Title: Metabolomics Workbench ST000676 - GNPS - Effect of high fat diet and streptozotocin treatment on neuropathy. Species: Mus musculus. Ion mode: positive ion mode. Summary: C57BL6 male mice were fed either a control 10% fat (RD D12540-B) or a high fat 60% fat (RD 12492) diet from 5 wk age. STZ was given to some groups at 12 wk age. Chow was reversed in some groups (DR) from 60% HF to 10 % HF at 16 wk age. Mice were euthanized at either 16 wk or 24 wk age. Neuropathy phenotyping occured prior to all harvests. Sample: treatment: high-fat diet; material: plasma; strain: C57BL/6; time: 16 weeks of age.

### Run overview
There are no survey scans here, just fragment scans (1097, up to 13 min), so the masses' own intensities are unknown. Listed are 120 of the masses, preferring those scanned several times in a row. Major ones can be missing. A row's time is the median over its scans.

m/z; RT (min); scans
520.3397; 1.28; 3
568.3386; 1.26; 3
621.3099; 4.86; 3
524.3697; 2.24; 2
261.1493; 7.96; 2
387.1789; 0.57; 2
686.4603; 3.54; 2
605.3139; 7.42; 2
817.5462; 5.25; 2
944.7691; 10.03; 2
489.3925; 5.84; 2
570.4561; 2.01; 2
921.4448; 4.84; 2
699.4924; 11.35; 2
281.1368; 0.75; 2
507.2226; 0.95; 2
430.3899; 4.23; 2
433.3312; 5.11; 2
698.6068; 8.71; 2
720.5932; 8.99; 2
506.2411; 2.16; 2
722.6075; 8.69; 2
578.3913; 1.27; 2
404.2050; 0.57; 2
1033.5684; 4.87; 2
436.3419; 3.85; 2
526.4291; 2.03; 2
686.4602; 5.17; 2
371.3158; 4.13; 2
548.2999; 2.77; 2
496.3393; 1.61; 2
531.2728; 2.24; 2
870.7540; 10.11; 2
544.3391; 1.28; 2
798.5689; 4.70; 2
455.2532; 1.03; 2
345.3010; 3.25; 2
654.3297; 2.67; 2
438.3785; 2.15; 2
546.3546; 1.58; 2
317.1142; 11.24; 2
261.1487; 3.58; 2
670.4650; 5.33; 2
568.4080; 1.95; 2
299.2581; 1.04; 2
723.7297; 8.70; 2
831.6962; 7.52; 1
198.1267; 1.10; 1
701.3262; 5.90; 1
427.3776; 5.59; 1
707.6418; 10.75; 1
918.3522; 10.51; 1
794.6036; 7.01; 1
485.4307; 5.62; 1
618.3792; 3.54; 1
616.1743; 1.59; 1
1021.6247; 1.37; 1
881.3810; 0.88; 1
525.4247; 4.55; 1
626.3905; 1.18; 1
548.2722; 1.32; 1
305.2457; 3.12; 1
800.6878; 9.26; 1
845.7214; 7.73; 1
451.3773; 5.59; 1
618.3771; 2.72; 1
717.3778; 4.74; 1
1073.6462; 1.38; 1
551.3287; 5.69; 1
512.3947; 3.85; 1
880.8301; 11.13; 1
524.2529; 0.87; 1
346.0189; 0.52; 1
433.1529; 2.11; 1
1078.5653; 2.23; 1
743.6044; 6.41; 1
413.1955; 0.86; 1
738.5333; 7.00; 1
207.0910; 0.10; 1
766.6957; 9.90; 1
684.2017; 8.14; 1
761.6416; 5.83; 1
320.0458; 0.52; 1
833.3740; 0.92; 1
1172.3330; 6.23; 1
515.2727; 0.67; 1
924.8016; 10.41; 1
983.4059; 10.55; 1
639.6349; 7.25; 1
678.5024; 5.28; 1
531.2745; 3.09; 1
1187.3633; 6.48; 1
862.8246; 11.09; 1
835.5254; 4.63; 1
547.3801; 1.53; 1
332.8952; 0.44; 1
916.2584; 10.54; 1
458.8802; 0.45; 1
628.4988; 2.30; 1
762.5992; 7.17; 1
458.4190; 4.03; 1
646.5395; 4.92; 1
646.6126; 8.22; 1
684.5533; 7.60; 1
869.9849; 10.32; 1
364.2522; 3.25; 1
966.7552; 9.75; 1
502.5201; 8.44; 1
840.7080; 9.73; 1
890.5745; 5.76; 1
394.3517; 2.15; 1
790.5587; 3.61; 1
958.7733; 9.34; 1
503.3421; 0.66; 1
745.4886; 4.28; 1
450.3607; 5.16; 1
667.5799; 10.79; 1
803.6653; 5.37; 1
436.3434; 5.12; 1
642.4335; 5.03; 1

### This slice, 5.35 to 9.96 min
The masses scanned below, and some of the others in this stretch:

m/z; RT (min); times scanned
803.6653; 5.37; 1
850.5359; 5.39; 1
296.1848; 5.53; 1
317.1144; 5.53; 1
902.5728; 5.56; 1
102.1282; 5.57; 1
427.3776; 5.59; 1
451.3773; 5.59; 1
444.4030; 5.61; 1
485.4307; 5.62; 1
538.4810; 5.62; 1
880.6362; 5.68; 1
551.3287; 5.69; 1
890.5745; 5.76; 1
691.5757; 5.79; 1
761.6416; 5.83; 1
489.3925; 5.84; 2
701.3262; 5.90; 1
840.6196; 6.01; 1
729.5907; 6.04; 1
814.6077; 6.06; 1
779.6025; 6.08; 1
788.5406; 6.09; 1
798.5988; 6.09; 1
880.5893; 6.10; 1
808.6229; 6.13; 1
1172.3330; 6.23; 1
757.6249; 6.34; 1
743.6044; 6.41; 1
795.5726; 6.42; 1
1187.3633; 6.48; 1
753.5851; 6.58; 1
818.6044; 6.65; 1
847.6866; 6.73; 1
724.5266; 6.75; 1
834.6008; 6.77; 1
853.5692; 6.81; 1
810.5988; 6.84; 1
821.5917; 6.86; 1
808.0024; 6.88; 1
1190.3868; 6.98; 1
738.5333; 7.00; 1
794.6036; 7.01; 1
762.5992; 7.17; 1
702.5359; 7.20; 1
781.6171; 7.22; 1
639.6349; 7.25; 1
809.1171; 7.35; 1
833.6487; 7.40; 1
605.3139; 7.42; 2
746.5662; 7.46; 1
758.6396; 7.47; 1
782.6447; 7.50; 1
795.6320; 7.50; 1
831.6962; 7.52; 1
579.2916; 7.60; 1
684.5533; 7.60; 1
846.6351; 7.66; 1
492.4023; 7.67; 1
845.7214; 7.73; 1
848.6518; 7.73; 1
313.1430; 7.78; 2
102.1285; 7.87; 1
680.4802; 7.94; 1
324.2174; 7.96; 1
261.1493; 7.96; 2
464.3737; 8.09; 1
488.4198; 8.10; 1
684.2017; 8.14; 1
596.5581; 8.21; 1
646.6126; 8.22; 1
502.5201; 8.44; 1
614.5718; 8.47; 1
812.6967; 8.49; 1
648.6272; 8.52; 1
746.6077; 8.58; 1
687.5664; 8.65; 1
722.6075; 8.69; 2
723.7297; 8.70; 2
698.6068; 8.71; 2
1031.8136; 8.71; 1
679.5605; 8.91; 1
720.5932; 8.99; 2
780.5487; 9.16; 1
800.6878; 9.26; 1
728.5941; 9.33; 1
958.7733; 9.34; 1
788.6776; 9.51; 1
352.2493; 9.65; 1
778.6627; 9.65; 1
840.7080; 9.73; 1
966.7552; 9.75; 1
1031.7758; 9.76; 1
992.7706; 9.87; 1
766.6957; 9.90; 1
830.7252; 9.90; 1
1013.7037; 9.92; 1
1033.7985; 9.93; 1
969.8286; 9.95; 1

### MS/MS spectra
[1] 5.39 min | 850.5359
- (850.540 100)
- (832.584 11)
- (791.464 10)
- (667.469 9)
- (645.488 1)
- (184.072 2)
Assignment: Tentative composition C48H78NNaO8P+. Likely class: Glycerophospholipids.
Peak assignments: 850.540 precursor; 791.464 C45H69NaO8P+ loss of C3H9N

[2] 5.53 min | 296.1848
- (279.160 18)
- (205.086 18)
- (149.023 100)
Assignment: Tentatively Dibutyl phthalate, CCCCOC(=O)c1ccccc1C(=O)OCCCC or a related isomer (C16H22O4, [M+NH4]+). Likely class: Benzene and substituted derivatives.
Peak assignments: 279.160 C16H23O4+ loss of NH3; 149.023 C8H5O3+

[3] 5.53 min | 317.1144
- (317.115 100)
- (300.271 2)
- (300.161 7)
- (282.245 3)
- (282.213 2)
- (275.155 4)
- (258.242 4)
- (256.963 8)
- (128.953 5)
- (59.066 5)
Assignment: Comes out with scan 2, and the two masses fit one molecule, C16H22O4, as [M+NH4]+ there and [M+K]+ here. That would make the ion C16H22KO4+.

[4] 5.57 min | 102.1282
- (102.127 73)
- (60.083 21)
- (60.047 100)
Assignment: Tentative composition C6H16N+.

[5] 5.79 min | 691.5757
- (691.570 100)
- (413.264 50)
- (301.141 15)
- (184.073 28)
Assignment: Fragments are those of a sphingomyelin. Mass fits SM 33:0;O2, C38H79N2O6P, as [M+H]+.
Peak assignments: 691.570 precursor; 184.073 C5H15NO4P+

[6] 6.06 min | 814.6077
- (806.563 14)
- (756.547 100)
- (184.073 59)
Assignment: Tentative composition C47H86NNaO6P+. This ion alone may not settle the call.
Peak assignments: 756.547 C44H78NaO6P+•

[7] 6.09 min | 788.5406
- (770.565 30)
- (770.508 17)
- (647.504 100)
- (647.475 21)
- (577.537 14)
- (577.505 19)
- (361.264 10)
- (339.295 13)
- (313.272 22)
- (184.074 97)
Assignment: Likely formula C42H78NO10P ([M+H]+, ion C42H79NO10P+). Likely class: Glycerophospholipids.
Peak assignments: 770.508 C42H75O10P+•; 577.537 C41H69O+; 577.505 C33H69O7+; 313.272 C19H37O3+; 184.074 C5H15NO4P+

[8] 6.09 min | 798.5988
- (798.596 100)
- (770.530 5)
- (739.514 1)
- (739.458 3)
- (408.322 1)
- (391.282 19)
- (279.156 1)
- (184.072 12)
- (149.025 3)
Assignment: Tentative composition C45H85NO8P+. Likely class: Glycerophospholipids.
Peak assignments: 798.596 precursor; 408.322 C21H47NO4P+; 391.282 C24H39O4+; 184.072 C5H15NO4P+

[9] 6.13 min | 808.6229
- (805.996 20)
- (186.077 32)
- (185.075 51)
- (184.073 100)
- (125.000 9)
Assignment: Tentative composition C47H87NO7P+.

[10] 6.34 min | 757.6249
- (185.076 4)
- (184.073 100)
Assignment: [M+H]+ of SM 38:2;O2, C43H85N2O6P.
Peak assignments: 184.073 C5H15NO4P+

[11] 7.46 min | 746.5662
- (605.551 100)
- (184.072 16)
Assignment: The ion is C41H81NO8P+. Likely class: Glycerophospholipids.
Peak assignments: 605.551 C39H73O4+ loss of C2H8NO4P; 184.072 C5H15NO4P+

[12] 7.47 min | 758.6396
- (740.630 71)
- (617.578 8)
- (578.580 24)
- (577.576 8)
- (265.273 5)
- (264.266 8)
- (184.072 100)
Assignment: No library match. No confident formula. Mass differences fit H2O to 740.630, C6H12O6 to 578.580.

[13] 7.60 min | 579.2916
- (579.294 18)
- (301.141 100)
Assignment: Tentative composition C32H44NaO8+. This scan alone may not settle the call.

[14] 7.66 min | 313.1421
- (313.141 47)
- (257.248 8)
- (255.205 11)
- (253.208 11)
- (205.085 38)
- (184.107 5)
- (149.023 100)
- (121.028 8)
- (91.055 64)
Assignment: [M+H]+ of C19H20O4; probably Benzyl butyl phthalate, CCCCOC(=O)c1ccccc1C(=O)OCc1ccccc1 or a near isomer. Likely class: Benzene and substituted derivatives.
Peak assignments: 313.141 precursor; 205.085 C12H13O3+ loss of C7H8O; 149.023 C8H5O3+ loss of C11H16O; 121.028 C7H5O2+ loss of C12H16O2; 91.055 C7H7+

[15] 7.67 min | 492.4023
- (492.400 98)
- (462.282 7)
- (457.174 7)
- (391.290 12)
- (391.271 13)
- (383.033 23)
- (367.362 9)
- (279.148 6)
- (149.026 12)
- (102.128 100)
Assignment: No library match. Tentative formulas, best first: C30H54NO4+ 0.25. Low-mass fragments fit 102.128 C6H16N+.

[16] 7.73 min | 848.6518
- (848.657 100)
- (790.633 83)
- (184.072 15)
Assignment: Tentative composition C50H91NO7P+. This scan alone may not settle the call.

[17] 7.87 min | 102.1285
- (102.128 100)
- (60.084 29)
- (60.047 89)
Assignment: Tentative composition C6H16N+.

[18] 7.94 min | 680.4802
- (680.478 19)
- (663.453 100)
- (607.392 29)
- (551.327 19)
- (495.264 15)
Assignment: [M+NH4]+ of C42H63O4P; probably Tris(2,4-di-tert-butylphenyl)phosphate, CC(C)(C)c1ccc(OP(=O)(Oc2ccc(C(C)(C)C)cc2C(C)(C)C)Oc2ccc(C(C)(C)C)cc2C(C)(C)C)c(C(C)(C)C)c1 or a near isomer. Likely class: Organic phosphoric acids and derivatives.
Peak assignments: 680.478 precursor; 663.453 C42H64O4P+ loss of NH3; 607.392 C38H56O4P+ loss of C4H11N; 551.327 C34H48O4P+ loss of C8H19N; 495.264 C30H40O4P+ loss of C12H27N
Structure candidates for C42H63O4P [M+NH4]+, most likely first: Tris(2,4-di-tert-butylphenyl)phosphate, CC(C)(C)c1ccc(OP(=O)(Oc2ccc(C(C)(C)C)cc2C(C)(C)C)Oc2ccc(C(C)(C)C)cc2C(C)(C)C)c(C(C)(C)C)c1 (0.39); none of these (0.61)

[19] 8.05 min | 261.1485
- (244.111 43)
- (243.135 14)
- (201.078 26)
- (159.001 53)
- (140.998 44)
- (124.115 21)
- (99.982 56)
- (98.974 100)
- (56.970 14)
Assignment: Tentative composition C16H21O3+. Possibly formed in the source.

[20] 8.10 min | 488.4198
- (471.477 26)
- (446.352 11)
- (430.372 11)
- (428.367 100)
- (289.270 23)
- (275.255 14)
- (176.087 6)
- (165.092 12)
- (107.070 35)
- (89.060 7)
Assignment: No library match. No confident formula. Low-mass fragments fit 107.070 C4H11O3+, 89.060 C4H9O2+.

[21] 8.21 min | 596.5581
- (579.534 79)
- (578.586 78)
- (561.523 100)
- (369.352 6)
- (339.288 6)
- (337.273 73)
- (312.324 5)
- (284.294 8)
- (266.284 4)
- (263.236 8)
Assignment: Likely formula C37H70O4 ([M+NH4]+, ion C37H74NO4+). Likely class: Glycerolipids.
Peak assignments: 579.534 C37H71O4+ loss of NH3; 561.523 C37H69O3+ loss of H2O + NH3; 339.288 C21H39O3+; 312.324 C20H42NO+; 284.294 C18H38NO+; 266.284 C18H36N+; 263.236 C18H31O+

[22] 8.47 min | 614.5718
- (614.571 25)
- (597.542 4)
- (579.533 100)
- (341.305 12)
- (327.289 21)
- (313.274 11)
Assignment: diacylglycerol; DG 34:0; C37H72O5; [M+NH4]+.
Peak assignments: 614.571 precursor; 597.542 C37H73O5+ loss of NH3; 579.533 C37H71O4+ loss of H2O + NH3; 341.305 C21H41O3+; 327.289 C20H39O3+; 313.274 C19H37O3+

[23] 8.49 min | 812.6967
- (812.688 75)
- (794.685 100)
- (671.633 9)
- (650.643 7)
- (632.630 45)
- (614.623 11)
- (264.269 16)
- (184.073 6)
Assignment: [M+H]+ of C48H93NO8. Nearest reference: HexCer 18:1;O2/24:0; the fit is partial. Class: hexosylceramide.
Peak assignments: 812.688 precursor; 794.685 C48H92NO7+ loss of H2O; 632.630 C42H82NO2+ loss of C6H12O6; 614.623 C42H80NO+ loss of C6H14O7; 264.269 C18H34N+

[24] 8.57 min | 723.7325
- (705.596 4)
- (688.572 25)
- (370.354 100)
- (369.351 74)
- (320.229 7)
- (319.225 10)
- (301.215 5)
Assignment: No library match. Tentative formulas, best first: C46H95N2O3+ 0.47.

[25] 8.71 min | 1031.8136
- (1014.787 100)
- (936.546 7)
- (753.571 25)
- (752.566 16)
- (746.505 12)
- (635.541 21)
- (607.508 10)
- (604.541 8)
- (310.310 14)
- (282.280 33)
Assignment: Tentative composition C59H113N2NaO8P+. This ion alone may not settle the call.
Peak assignments: 1014.787 C59H110NNaO8P+ loss of NH3; 746.505 C41H74NNaO7P+; 310.310 C20H40NO+; 282.280 C18H36NO+

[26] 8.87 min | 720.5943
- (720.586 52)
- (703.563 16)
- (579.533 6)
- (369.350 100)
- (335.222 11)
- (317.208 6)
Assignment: Tentatively CCCCCC(O)C=CC1C(=O)C=CC1CC=CCCCC(=O)OC1CCC2(C)C(=CCC3C2CCC2(C)C(C(C)CCCC(C)C)CCC32)C1 (C47H74O4, [M+NH4]+). Likely class: Steroids and steroid derivatives.
Peak assignments: 720.586 precursor; 703.563 C47H75O4+ loss of NH3; 579.533 C37H71O4+ loss of C10H7N; 369.350 C27H45+; 335.222 C20H31O4+
Structure candidates for C47H74O4 [M+NH4]+, most likely first: CCCCCC(O)C=CC1C(=O)C=CC1CC=CCCCC(=O)OC1CCC2(C)C(=CCC3C2CCC2(C)C(C(C)CCCC(C)C)CCC32)C1 (0.62); none of these (0.38)

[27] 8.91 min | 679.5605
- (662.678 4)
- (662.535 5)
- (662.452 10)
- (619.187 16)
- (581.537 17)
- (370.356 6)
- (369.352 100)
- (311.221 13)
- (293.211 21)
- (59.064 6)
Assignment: Tentative composition C45H75O4+. This ion alone may not settle the call.
Peak assignments: 369.352 C27H45+; 311.221 C18H31O4+; 293.211 C18H29O3+

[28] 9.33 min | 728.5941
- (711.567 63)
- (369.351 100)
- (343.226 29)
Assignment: The ion is C47H79NNaO3+. This ion alone may not settle the call.
Peak assignments: 711.567 C47H76NaO3+ loss of NH3

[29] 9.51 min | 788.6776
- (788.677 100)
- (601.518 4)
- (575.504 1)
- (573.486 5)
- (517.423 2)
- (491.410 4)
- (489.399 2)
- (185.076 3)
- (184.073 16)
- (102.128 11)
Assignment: Formula only (level 4): ion C49H90NO6+; adduct uncertain.
Peak assignments: 788.677 precursor; 601.518 C39H69O4+ loss of C10H21NO2; 575.504 C37H67O4+; 573.486 C37H65O4+; 517.423 C33H57O4+; 491.410 C31H55O4+; 102.128 C6H16N+

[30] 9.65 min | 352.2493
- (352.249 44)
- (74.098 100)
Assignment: The ion is C20H34NO4+. This scan alone may not settle the call.

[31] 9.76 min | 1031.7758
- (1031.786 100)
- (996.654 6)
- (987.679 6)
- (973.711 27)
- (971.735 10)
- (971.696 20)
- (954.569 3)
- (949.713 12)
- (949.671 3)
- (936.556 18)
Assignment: Tentative composition C67H103N2O6+. This ion alone may not settle the call.
Peak assignments: 1031.786 precursor; 973.711 C64H95NO6+•; 971.735 C65H97NO5+•; 971.696 C64H93NO6+•

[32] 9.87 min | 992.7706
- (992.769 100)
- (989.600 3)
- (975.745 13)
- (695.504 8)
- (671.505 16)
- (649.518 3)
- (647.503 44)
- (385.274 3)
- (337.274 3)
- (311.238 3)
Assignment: [M+NH4]+ of TG 62:14, C65H98O6 (rule-based lipid annotation). Sum composition; the individual chains are not resolved.
Peak assignments: 992.769 precursor; 975.745 C65H99O6+ loss of NH3; 695.504 C47H67O4+; 671.505 C45H67O4+; 649.518 C43H69O4+; 647.503 C43H67O4+; 385.274 C25H37O3+; 337.274 C21H37O3+; 311.238 C22H31O+

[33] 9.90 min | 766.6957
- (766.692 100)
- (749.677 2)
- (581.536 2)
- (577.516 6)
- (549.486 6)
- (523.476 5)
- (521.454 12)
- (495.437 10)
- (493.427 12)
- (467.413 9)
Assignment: The ion is C47H92NO6+. Likely class: Glycerolipids.
Peak assignments: 766.692 precursor; 577.516 C37H69O4+ loss of C10H23NO2; 549.486 C35H65O4+; 521.454 C33H61O4+; 495.437 C31H59O4+; 493.427 C31H57O4+

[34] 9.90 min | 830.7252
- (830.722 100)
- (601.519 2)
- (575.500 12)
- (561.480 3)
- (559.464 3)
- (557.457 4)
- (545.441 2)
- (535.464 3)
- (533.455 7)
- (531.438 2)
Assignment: The ion is C52H96NO6+. Likely class: Glycerolipids.
Peak assignments: 830.722 precursor; 601.519 C39H69O4+; 575.500 C37H67O4+; 557.457 C36H61O4+; 545.441 C34H59NO4+•; 533.455 C34H61O4+; 531.438 C34H59O4+

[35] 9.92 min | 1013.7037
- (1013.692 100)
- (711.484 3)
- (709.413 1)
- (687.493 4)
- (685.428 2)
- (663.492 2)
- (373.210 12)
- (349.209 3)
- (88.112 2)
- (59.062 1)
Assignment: Elutes with scan 32, and the two masses fit one molecule, C65H98O6, as [M+NH4]+ there and [M+K]+ here. That would make the ion C65H98KO6+.

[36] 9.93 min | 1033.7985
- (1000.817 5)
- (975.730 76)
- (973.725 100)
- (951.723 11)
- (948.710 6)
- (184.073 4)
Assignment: Tentative composition C67H105N2O6+. This ion alone may not settle the call.
Peak assignments: 975.730 C64H97NO6+•; 973.725 C65H97O6+ loss of C2H8N2; 948.710 C62H94NO6+ loss of C5H11N

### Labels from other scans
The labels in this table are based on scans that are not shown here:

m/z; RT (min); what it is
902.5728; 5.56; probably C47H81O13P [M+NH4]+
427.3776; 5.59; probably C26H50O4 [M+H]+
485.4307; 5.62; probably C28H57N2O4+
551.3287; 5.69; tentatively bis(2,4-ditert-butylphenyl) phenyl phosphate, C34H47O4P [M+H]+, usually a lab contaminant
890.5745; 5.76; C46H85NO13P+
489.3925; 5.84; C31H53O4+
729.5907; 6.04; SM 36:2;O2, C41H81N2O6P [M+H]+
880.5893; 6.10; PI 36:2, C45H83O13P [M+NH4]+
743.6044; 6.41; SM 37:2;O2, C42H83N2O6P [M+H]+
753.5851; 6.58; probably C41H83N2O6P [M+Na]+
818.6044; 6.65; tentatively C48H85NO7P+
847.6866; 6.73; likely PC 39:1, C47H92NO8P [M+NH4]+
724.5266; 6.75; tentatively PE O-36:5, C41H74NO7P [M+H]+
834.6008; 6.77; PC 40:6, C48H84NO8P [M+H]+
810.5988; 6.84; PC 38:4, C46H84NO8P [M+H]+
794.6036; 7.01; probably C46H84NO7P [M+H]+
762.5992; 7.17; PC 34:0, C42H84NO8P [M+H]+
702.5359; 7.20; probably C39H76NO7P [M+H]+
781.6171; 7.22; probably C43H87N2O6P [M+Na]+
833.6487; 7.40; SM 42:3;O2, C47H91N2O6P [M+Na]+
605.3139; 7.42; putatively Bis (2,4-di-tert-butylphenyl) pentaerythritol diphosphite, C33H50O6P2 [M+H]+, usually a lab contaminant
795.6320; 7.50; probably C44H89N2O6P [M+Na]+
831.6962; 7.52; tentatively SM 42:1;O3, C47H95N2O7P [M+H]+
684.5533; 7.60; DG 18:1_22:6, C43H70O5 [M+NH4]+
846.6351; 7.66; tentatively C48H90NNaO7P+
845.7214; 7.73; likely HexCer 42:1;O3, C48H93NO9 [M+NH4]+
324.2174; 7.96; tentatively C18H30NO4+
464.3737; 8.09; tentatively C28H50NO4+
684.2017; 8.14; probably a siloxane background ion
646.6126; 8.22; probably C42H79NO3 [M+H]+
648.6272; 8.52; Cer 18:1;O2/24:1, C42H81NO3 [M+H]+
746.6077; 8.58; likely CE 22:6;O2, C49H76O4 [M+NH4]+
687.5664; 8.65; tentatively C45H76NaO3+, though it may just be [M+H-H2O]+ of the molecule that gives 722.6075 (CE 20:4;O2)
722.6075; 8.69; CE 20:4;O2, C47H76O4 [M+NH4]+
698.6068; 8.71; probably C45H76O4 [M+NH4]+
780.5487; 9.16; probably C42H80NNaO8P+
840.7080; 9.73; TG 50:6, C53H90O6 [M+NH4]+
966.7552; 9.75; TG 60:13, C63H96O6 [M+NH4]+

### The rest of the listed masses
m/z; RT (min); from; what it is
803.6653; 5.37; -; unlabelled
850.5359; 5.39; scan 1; tentatively C48H78NNaO8P+
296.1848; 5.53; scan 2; tentatively Dibutyl phthalate or an isomer, C16H22O4 [M+NH4]+, usually a lab contaminant
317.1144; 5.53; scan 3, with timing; probably [M+K]+ of the molecule that gives 296.1848 (tentatively Dibutyl phthalate or an isomer), usually a lab contaminant
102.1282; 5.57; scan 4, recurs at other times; tentatively C6H16N+ (perhaps background, or a peak's tail)
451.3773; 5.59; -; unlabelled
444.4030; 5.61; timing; probably [M+NH4]+ of the molecule that gives 427.3776 (C26H50O4)
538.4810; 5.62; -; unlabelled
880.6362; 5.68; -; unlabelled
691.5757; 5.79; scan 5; SM 33:0;O2, C38H79N2O6P [M+H]+
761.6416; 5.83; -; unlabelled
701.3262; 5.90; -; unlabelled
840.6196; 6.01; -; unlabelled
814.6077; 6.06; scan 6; tentatively C47H86NNaO6P+
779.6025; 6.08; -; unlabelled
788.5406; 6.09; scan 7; probably C42H78NO10P [M+H]+
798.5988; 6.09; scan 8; tentatively C45H85NO8P+
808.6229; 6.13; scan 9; tentatively C47H87NO7P+
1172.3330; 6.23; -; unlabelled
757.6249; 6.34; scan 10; SM 38:2;O2, C43H85N2O6P [M+H]+
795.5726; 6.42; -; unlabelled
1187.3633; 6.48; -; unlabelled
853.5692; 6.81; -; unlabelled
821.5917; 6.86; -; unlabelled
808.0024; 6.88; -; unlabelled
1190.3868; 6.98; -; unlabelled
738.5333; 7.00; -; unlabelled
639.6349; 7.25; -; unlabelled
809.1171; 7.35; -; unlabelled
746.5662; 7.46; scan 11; C41H81NO8P+
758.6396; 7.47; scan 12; unlabelled
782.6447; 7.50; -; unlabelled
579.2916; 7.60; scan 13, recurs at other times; tentatively C32H44NaO8+ (perhaps background, or a peak's tail)
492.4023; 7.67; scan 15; unlabelled
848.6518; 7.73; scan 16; tentatively C50H91NO7P+
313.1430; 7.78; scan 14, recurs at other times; likely Benzyl butyl phthalate or an isomer, C19H20O4 [M+H]+, usually a lab contaminant (perhaps background, or a peak's tail)
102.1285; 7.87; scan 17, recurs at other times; tentatively C6H16N+ (perhaps background, or a peak's tail)
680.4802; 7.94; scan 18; likely Tris(2,4-di-tert-butylphenyl)phosphate or an isomer, C42H63O4P [M+NH4]+, usually a lab contaminant
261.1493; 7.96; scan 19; tentatively C16H21O3+
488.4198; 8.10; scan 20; unlabelled
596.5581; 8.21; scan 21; probably C37H70O4 [M+NH4]+
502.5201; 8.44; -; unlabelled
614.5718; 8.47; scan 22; DG 34:0, C37H72O5 [M+NH4]+
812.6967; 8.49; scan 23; tentatively HexCer 18:1;O2/24:0 or an isomer, C48H93NO8 [M+H]+
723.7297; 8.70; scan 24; unlabelled
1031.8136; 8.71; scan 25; tentatively C59H113N2NaO8P+
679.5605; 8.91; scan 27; tentatively C45H75O4+
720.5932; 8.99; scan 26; tentatively CCCCCC(O)C=CC1C(=O)C=CC1CC=CCCCC(=O)OC1CCC2(C)C(=CCC3C2CCC2(C)C(C(C)CCCC(C)C)CCC32)C1, C47H74O4 [M+NH4]+
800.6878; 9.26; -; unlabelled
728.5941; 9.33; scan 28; probably C47H79NNaO3+
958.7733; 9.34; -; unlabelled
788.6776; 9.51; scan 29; C49H90NO6+
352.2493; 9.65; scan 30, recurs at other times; probably C20H34NO4+ (perhaps background, or a peak's tail)
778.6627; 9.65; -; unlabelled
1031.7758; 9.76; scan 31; tentatively C67H103N2O6+
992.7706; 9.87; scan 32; TG 62:14, C65H98O6 [M+NH4]+
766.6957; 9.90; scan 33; C47H92NO6+
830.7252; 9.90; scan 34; C52H96NO6+
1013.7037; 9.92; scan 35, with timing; probably [M+K]+ of the molecule that gives 992.7706 (TG 62:14)
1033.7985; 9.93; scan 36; tentatively C67H105N2O6+
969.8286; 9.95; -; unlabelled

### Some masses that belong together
- At 5.53 min, 2 masses probably come from one molecule, tentatively Dibutyl phthalate or an isomer (C16H22O4), usually a lab contaminant: 296.1848 [M+NH4]+ and 317.1144 [M+K]+.
- At 5.59 min, 2 masses probably come from one molecule, C26H50O4: 427.3776 [M+H]+ and 444.4030 [M+NH4]+.
- At 9.87 min, 2 masses probably come from one molecule, TG 62:14 (C65H98O6): 992.7706 [M+NH4]+ and 1013.7037 [M+K]+.